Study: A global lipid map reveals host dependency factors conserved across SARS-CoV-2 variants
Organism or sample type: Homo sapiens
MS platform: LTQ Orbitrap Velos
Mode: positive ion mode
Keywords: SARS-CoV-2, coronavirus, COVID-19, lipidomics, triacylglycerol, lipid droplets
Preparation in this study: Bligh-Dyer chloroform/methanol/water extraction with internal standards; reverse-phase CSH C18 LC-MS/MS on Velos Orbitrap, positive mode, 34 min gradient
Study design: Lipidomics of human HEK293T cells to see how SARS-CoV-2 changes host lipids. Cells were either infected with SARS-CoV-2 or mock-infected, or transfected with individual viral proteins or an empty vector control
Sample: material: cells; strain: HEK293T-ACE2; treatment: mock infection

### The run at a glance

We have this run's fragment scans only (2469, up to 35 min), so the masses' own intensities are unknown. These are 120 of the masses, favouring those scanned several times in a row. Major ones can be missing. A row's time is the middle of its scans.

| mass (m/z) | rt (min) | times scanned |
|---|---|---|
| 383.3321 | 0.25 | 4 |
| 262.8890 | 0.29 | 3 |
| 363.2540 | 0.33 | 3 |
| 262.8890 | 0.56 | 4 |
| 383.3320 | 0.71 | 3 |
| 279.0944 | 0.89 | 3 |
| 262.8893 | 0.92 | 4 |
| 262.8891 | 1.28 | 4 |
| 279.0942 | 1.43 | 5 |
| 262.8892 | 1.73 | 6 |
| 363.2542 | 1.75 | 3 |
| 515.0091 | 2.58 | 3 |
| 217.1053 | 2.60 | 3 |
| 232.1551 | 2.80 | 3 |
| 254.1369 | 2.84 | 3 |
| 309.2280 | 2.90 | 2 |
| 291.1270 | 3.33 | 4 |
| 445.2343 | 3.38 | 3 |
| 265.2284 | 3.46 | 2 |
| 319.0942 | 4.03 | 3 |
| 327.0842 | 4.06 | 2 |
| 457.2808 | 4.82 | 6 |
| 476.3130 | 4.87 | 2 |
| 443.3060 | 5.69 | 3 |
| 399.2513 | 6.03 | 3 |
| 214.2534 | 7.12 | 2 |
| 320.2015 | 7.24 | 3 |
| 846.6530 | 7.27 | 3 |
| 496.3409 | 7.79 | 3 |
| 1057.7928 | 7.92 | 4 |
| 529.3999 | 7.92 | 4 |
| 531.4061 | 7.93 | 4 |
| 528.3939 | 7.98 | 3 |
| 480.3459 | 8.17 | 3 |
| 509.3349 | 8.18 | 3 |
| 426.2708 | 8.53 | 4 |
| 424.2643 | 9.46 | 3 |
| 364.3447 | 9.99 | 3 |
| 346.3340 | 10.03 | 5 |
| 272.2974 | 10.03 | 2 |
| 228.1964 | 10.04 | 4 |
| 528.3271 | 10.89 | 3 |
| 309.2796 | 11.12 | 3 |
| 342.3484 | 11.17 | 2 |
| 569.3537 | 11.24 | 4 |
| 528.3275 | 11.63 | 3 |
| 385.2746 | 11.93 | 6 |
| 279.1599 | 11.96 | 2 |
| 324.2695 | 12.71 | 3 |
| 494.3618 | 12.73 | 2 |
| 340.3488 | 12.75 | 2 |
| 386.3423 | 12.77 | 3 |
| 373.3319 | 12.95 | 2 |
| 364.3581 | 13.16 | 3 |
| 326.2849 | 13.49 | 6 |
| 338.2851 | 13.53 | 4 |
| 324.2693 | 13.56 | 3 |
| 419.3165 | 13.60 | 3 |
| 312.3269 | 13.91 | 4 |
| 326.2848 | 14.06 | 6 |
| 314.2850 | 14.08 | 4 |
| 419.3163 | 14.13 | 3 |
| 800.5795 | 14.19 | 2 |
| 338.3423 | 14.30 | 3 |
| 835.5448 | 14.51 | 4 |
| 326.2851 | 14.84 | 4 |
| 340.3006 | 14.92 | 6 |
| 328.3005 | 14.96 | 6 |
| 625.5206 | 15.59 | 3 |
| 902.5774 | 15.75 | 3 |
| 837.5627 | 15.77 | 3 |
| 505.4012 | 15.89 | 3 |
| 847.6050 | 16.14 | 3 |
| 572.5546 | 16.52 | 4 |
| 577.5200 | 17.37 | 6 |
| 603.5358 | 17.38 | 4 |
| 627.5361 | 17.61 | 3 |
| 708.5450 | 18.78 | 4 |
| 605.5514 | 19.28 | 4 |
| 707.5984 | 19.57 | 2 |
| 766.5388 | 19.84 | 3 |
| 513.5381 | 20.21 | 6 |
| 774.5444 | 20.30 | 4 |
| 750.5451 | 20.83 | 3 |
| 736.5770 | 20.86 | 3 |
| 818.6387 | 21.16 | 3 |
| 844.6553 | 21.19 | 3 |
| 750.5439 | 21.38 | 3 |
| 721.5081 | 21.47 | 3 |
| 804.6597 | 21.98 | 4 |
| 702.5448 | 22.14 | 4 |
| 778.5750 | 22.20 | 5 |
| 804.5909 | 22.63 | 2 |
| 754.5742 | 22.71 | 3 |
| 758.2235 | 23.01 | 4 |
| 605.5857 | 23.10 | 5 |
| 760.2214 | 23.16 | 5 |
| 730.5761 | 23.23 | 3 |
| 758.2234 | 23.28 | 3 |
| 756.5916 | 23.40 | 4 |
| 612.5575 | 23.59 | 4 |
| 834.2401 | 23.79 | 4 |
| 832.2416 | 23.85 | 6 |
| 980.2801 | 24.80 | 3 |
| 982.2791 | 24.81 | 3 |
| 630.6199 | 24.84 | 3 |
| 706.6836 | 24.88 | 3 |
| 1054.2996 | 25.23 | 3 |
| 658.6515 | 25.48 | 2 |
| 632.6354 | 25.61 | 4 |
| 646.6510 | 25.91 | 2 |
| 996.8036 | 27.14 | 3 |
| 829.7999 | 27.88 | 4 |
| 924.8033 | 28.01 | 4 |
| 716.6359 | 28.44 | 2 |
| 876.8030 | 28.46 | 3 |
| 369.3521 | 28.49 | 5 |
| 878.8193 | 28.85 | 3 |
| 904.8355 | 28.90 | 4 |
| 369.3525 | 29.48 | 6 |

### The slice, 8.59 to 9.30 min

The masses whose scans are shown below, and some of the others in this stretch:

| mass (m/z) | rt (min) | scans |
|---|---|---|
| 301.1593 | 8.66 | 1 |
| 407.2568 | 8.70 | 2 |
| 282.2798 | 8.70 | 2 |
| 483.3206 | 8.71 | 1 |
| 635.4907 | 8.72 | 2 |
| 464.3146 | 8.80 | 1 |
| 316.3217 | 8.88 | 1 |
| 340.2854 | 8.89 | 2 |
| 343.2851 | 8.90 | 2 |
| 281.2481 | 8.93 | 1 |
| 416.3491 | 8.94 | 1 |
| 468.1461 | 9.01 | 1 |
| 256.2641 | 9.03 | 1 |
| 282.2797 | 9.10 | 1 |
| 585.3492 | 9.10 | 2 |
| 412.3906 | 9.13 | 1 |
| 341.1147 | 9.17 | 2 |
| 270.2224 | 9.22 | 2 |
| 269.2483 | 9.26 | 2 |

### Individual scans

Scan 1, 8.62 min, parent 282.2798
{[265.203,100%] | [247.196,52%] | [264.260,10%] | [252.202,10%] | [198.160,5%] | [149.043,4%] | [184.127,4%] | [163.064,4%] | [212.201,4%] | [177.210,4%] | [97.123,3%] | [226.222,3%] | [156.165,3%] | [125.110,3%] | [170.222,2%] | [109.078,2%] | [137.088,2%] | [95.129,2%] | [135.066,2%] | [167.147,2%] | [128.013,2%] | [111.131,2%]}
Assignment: Tentative composition C18H36NO+. Some main peaks are unassigned, so the spectrum may be mixed.

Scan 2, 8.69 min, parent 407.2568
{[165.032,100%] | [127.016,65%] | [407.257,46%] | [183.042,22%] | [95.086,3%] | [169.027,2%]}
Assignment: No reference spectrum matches. Tentative formulas, best first: C20H40O6P+ 0.70; C25H36NaO3+ 0.09. If right, neutral C20H39O6P, [M+H]+. Under C20H40O6P+: assigned product ions: 183.042 C5H12O5P+, 165.032 C5H10O4P+, 127.016 C2H8O4P+.

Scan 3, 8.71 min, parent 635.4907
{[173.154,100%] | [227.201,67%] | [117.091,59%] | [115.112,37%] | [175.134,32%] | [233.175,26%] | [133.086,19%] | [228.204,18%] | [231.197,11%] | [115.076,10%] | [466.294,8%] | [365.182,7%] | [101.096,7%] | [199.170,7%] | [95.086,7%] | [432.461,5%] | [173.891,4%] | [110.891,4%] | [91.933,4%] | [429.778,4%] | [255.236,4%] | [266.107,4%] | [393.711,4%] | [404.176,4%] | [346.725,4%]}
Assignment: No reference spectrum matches. Tentative formulas, best first: C38H67O7+ 0.45. Small ions: 173.154 C10H21O2+, 133.086 C6H13O3+, 117.091 C6H13O2+, 115.112 C7H15O+, 115.076 C6H11O2+, 101.096 C6H13O+. Possible markers: 133.086 (polyethylene glycol unit).

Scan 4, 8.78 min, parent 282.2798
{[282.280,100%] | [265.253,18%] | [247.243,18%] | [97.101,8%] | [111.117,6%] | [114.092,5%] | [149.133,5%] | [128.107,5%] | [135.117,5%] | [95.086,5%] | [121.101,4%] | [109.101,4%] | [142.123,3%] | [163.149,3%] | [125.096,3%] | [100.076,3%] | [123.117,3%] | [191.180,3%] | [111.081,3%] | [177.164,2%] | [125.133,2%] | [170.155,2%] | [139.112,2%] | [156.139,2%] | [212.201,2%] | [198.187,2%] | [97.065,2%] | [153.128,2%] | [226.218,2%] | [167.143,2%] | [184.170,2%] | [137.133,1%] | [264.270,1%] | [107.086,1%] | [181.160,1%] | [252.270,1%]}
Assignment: Tentatively the lipid FA 18:1 amide (C18H35NO, [M+H]+). Estimated probability 0.61.
Peaks: 95.086: C7H11+ loss of C11H25NO; 97.065: C6H9O+ loss of C12H27N; 97.101: C7H13+ loss of C11H23NO; 100.076: C5H10NO+ loss of C13H26; 107.086: C8H11+; 109.101: C8H13+ loss of C10H23NO; 111.081: C7H11O+ loss of C11H25N; 111.117: C8H15+ loss of C10H21NO; 114.092: C6H12NO+ loss of C12H24; 121.101: C9H13+; 123.117: C9H15+ loss of C9H21NO; 125.096: C8H13O+ loss of C10H23N; 125.133: C9H17+ loss of C9H19NO; 128.107: C7H14NO+ loss of C11H22; 135.117: C10H15+; 137.133: C10H17+ loss of C8H19NO; 139.112: C9H15O+ loss of C9H21N; 142.123: C8H16NO+ loss of C10H20; 149.133: C11H17+; 153.128: C10H17O+ loss of C8H19N; 156.139: C9H18NO+ loss of C9H18; 167.143: C11H19O+ loss of C7H17N; 170.155: C10H20NO+ loss of C8H16; 181.160: C12H21O+ loss of C6H15N; 184.170: C11H22NO+ loss of C7H14; 198.187: C12H24NO+ loss of C6H12; 212.201: C13H26NO+ loss of C5H10; 226.218: C14H28NO+ loss of C4H8; 247.243: C18H31+ loss of H2O + NH3; 252.270: C17H34N+ loss of CH2O; 264.270: C18H34N+ loss of H2O; 265.253: C18H33O+ loss of NH3; 282.280: C18H36NO+ (precursor)

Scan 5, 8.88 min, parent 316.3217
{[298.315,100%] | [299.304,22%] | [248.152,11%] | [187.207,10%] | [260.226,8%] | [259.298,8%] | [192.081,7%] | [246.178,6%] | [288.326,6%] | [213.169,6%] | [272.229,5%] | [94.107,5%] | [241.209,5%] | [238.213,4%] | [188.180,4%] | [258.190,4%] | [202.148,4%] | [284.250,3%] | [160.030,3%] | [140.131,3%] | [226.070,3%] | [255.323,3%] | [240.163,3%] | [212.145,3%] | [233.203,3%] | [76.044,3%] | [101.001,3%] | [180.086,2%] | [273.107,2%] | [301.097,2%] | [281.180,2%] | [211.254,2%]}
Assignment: Tentative composition C19H42NO2+.

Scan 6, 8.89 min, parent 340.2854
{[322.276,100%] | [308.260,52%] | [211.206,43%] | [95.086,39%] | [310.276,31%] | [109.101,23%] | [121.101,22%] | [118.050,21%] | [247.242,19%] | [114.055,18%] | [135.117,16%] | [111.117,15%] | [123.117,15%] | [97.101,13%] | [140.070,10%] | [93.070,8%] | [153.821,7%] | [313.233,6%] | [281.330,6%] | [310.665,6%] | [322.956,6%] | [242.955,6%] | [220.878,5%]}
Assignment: Composition C20H38NO3+; not identified further. Estimated probability 0.99.
Peaks: 93.070: C7H9+; 95.086: C7H11+; 97.101: C7H13+; 109.101: C8H13+; 111.117: C8H15+; 114.055: C5H8NO2+; 118.050: C4H8NO3+; 121.101: C9H13+; 123.117: C9H15+; 135.117: C10H15+; 140.070: C7H10NO2+; 211.206: C14H27O+ loss of C6H11NO2; 247.242: C18H31+ loss of C2H7NO3; 308.260: C19H34NO2+ loss of CH4O; 310.276: C19H36NO2+ loss of CH2O; 322.276: C20H36NO2+ loss of H2O

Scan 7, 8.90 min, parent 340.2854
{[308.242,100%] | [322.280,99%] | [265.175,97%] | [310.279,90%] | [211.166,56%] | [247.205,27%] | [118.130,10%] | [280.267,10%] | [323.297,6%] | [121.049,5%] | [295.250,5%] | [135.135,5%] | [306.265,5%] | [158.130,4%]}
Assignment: Tentative composition C20H38NO3+. Some main peaks are unassigned, so the spectrum may be mixed.

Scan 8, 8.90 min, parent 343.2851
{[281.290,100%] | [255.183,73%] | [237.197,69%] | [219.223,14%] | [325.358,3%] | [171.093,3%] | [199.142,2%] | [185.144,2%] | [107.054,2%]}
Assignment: Composition C20H39O4+; not identified further. This scan alone may not settle the call. Some main peaks are unassigned, so the spectrum may be mixed.

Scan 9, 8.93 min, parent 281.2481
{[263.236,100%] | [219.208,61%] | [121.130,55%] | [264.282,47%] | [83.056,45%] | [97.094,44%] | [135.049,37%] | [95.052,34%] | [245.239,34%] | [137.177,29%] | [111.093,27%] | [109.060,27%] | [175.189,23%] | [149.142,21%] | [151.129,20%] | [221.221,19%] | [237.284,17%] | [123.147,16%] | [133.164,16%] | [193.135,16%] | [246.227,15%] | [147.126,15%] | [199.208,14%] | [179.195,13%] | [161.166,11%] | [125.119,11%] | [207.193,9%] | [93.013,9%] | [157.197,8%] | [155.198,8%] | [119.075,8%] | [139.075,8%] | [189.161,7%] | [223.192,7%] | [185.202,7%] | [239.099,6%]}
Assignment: Tentative composition C18H33O2+. Some main peaks are unassigned, so the spectrum may be mixed.

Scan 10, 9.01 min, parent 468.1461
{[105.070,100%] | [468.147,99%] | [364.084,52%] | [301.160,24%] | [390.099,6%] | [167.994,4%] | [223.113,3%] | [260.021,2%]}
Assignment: Tentative composition C29H26NOS2+. Estimated probability 0.60.
Peaks: 105.070: C8H9+; 167.994: C7H6NS2+; 301.160: C22H21O+ loss of C7H5NS2; 364.084: C21H18NOS2+ loss of C8H8; 390.099: C23H20NOS2+ loss of C6H6; 468.147: C29H26NOS2+ (precursor)

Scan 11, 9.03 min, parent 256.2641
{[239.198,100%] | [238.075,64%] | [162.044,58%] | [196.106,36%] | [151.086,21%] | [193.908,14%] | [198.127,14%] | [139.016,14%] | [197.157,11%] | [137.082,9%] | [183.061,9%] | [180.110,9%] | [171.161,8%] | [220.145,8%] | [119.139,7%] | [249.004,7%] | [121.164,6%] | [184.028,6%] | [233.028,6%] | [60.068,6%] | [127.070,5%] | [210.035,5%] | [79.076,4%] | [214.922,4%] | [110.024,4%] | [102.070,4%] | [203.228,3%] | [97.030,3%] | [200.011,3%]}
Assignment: Tentative composition C16H34NO+. This scan alone may not settle the call. Some main peaks are unassigned, so the spectrum may be mixed.

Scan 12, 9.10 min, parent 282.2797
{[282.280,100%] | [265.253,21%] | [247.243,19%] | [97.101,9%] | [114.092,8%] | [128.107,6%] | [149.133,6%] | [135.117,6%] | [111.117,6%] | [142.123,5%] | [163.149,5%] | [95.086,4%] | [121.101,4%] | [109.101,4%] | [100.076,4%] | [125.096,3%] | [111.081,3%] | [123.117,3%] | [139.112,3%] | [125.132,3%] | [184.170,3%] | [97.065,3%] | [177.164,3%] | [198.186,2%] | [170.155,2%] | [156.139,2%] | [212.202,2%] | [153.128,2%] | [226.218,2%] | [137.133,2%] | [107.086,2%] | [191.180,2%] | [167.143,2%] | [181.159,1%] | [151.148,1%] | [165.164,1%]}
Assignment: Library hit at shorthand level: FA 18:1 amide | C18H35NO | [M+H]+.
Peaks: 95.086: C7H11+ loss of C11H25NO; 97.065: C6H9O+ loss of C12H27N; 97.101: C7H13+ loss of C11H23NO; 100.076: C5H10NO+ loss of C13H26; 107.086: C8H11+; 109.101: C8H13+ loss of C10H23NO; 111.081: C7H11O+ loss of C11H25N; 111.117: C8H15+ loss of C10H21NO; 114.092: C6H12NO+ loss of C12H24; 121.101: C9H13+; 123.117: C9H15+ loss of C9H21NO; 125.096: C8H13O+ loss of C10H23N; 125.132: C9H17+ loss of C9H19NO; 128.107: C7H14NO+ loss of C11H22; 135.117: C10H15+; 137.133: C10H17+ loss of C8H19NO; 139.112: C9H15O+ loss of C9H21N; 142.123: C8H16NO+ loss of C10H20; 149.133: C11H17+; 151.148: C11H19+ loss of C7H17NO; 153.128: C10H17O+ loss of C8H19N; 156.139: C9H18NO+ loss of C9H18; 165.164: C12H21+ loss of C6H15NO; 167.143: C11H19O+ loss of C7H17N; 170.155: C10H20NO+ loss of C8H16; 181.159: C12H21O+ loss of C6H15N; 184.170: C11H22NO+ loss of C7H14; 198.186: C12H24NO+ loss of C6H12; 212.202: C13H26NO+ loss of C5H10; 226.218: C14H28NO+ loss of C4H8; 247.243: C18H31+ loss of H2O + NH3; 265.253: C18H33O+ loss of NH3; 282.280: C18H36NO+ (precursor)

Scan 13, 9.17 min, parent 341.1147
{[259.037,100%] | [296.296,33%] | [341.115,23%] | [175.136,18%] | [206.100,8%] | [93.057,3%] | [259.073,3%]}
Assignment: Ion C19H21N2S2+, likely [M+H]+ of C19H20N2S2; structure open. Estimated probability 0.97. Likely class: Benzothiazoles.
Peaks: 175.136: C12H17N+•; 206.100: C12H16NS+ loss of C7H5NS; 259.037: C13H11N2S2+ loss of C6H10; 341.115: C19H21N2S2+ (precursor)
Chance of each structure for C19H20N2S2 [M+H]+: c1ccc2sc(Sc3ccc(NC4CCCCC4)cc3)nc2c1 (in silico) (0.16); other (0.84)

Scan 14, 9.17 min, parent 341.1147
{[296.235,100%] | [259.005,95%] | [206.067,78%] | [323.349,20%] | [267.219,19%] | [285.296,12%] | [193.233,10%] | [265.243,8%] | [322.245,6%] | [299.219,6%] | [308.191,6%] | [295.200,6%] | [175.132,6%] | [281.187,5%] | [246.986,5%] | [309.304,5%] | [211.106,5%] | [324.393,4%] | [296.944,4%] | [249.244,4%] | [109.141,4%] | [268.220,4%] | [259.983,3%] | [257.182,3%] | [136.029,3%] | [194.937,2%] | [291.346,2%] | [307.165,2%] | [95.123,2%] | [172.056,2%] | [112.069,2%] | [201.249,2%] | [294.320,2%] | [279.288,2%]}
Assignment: Composition C19H21N2S2+; not identified further. This scan alone may not settle the call. Some main peaks are unassigned, so the spectrum may be mixed.

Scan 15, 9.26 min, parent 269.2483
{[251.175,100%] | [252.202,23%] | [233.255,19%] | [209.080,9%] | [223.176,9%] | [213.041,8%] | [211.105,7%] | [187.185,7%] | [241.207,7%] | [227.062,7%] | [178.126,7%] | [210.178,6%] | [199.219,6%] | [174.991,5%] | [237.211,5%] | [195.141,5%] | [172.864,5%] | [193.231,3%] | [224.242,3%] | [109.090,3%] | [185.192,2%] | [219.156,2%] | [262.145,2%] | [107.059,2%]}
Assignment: Composition C17H33O2+; not identified further. This scan alone may not settle the call. Some main peaks are unassigned, so the spectrum may be mixed.

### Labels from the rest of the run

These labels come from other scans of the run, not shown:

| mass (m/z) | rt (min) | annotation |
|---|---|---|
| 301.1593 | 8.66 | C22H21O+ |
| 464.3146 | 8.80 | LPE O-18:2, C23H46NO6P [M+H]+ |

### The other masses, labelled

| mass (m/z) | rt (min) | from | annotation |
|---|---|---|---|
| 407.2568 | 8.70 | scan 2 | not assigned |
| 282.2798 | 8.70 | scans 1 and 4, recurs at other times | tentatively FA 18:1 amide, C18H35NO [M+H]+, usually a lab contaminant (perhaps background, or a peak's tail) |
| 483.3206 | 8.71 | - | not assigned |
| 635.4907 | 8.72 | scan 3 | not assigned |
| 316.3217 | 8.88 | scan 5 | tentatively C19H42NO2+ |
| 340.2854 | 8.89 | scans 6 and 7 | C20H38NO3+ |
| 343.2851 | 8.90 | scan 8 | probably C20H39O4+ (the spectrum may be mixed) |
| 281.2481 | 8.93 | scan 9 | tentatively C18H33O2+ (the spectrum may be mixed) |
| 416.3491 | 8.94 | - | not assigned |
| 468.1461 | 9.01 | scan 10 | tentatively C29H26NOS2+ |
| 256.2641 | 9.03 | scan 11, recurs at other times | tentatively C16H34NO+ (the spectrum may be mixed) (perhaps background, or a peak's tail) |
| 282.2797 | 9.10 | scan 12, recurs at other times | putatively FA 18:1 amide, C18H35NO [M+H]+, usually a lab contaminant (perhaps background, or a peak's tail) |
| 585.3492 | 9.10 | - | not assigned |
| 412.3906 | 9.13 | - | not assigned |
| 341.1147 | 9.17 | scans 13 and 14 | probably C19H20N2S2 [M+H]+ |
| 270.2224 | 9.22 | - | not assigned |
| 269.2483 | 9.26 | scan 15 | probably C17H33O2+ (the spectrum may be mixed) |